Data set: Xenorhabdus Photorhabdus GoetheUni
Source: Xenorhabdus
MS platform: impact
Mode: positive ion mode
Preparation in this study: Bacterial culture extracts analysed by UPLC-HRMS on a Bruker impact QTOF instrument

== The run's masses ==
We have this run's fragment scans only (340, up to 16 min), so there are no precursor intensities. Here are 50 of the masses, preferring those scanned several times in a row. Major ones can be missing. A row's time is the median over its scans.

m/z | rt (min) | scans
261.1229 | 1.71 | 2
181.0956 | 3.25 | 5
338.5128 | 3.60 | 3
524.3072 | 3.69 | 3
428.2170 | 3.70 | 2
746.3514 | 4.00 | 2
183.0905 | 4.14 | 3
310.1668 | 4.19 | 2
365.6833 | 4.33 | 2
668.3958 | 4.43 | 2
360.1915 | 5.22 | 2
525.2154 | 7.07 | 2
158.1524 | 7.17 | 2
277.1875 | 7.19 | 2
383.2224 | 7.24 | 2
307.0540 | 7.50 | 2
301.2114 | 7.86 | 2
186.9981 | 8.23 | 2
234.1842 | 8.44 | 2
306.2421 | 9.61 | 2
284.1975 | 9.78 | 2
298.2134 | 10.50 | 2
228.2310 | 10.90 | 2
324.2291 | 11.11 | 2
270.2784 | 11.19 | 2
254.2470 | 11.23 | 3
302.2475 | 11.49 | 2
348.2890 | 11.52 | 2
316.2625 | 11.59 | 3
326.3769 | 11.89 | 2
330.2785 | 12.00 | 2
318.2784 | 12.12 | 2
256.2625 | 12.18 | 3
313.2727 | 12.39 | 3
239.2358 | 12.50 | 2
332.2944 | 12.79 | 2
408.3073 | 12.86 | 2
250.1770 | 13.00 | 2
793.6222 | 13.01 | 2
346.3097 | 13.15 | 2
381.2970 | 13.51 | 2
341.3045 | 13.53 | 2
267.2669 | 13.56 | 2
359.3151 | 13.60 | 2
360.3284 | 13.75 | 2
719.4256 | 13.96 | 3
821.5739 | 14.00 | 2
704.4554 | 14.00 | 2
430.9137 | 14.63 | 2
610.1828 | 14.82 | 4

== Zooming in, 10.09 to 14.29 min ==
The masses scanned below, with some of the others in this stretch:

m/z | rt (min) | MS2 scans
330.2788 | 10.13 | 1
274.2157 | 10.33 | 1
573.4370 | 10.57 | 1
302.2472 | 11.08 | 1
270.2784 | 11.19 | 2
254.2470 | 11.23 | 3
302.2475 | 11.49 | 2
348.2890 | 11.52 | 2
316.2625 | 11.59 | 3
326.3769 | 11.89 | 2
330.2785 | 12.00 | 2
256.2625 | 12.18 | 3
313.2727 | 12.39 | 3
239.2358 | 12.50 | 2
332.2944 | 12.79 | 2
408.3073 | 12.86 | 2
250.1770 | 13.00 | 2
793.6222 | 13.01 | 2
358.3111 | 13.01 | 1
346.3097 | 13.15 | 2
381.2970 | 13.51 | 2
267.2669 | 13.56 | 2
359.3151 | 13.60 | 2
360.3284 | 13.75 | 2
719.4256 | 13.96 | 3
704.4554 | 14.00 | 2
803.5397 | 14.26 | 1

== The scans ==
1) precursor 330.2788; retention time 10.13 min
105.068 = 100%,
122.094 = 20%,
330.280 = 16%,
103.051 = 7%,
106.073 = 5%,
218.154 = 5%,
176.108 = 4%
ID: Likely formula C22H35NO ([M+H]+, ion C22H36NO+). This scan alone may not settle the call.
Annotated peaks:
- 105.068 C8H9+
- 122.094 C8H12N+
- 330.280 C22H36NO+ precursor
Possible structures for C22H35NO [M+H]+ (probability):
- 0.17 4-(2-heptylcyclopropyl)-N-(2-phenylethyl)butanamide, CCCCCCCC1CC1CCCC(=O)NCCc1ccccc1
- 0.83 none of these

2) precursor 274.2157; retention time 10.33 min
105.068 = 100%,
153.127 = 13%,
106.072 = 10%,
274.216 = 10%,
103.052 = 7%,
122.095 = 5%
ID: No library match. Candidate ion formulas, none certain: C18H28NO+, score 0.62. Assuming C18H28NO+: fragment formulas: 153.127 C10H17O+, 122.095 C8H12N+, 105.068 C8H9+, 103.052 C8H7+.

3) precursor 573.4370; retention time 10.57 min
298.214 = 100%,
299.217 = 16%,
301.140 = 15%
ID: Best ion formula, uncertain: C36H58N2NaO2+. Another ion of the same compound would help confirm this.
Annotated peaks:
- 298.214 C20H28NO+

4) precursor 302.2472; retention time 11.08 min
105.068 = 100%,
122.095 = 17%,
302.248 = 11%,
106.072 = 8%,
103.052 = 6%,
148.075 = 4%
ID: Composition C20H32NO+; not identified further. Likely class: Fatty Acyls.
Annotated peaks:
- 103.052 C8H7+
- 105.068 C8H9+
- 122.095 C8H12N+
- 148.075 C9H10NO+
- 302.248 C20H32NO+ precursor

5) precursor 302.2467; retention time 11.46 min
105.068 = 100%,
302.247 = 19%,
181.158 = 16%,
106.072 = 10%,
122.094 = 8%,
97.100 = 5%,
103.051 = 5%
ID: Composition C20H32NO+; not identified further. Likely class: Fatty Acyls.
Annotated peaks:
- 97.100 C7H13+
- 105.068 C8H9+
- 181.158 C12H21O+
- 302.247 C20H32NO+ precursor

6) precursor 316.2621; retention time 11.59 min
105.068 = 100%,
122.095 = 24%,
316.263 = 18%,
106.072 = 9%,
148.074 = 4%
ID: Composition C21H34NO+; not identified further.
Annotated peaks:
- 105.068 C8H9+
- 122.095 C8H12N+
- 148.074 C9H10NO+
- 316.263 C21H34NO+ precursor

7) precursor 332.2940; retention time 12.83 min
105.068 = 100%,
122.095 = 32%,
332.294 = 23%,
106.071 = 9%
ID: Composition C22H38NO+; not identified further.
Annotated peaks:
- 105.068 C8H9+
- 122.095 C8H12N+
- 332.294 C22H38NO+ precursor

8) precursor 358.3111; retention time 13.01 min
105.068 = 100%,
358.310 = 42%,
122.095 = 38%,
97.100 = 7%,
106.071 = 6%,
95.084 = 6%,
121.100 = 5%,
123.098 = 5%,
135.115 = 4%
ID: Likely formula C24H39NO ([M+H]+, ion C24H40NO+).
Annotated peaks:
- 95.084 C7H11+
- 97.100 C7H13+
- 105.068 C8H9+
- 121.100 C9H13+
- 122.095 C8H12N+
- 135.115 C10H15+
- 358.310 C24H40NO+ precursor

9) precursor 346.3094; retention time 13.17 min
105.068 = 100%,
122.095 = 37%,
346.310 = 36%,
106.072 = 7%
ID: Likely formula C23H39NO ([M+H]+, ion C23H40NO+). Likely class: Fatty Acyls.
Annotated peaks:
- 105.068 C8H9+
- 122.095 C8H12N+
- 346.310 C23H40NO+ precursor
Possible structures for C23H39NO [M+H]+ (probability):
- 0.05 N-(2-phenylethyl)pentadecanamide, CCCCCCCCCCCCCCC(=O)NCCc1ccccc1
- 0.95 none of these

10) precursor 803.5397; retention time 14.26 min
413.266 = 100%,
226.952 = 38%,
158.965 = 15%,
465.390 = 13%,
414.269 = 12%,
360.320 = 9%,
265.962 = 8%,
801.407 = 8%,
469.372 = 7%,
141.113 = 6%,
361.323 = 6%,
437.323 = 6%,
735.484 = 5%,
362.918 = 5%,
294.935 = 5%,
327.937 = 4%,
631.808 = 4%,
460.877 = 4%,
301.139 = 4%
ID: Composition C48H76NaO8+; not identified further.
Annotated peaks:
- 301.139 C16H22NaO4+
- 413.266 C26H37O4+
- 437.323 C26H45O5+
- 465.390 C29H53O4+

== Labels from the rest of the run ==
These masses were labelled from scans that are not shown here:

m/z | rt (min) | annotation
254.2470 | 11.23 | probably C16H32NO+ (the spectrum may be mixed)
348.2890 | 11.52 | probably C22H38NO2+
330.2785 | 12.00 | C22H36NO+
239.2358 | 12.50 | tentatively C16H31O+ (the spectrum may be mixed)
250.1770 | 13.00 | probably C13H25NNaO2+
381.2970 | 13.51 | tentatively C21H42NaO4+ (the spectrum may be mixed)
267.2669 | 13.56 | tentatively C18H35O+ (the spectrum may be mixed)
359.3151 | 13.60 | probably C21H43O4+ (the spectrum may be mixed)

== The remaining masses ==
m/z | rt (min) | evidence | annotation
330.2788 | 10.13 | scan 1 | probably C22H35NO [M+H]+
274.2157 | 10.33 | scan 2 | no label
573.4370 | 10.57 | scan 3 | tentatively C36H58N2NaO2+
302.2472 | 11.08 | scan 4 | C20H32NO+
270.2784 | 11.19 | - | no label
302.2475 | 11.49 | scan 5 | C20H32NO+
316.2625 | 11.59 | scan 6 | C21H34NO+
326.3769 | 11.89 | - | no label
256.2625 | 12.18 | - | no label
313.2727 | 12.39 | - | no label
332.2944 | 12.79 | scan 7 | C22H38NO+
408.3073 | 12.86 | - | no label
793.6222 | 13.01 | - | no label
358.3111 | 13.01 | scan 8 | probably C24H39NO [M+H]+
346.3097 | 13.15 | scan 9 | probably C23H39NO [M+H]+
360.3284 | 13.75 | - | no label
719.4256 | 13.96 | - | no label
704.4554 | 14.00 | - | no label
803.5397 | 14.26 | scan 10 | C48H76NaO8+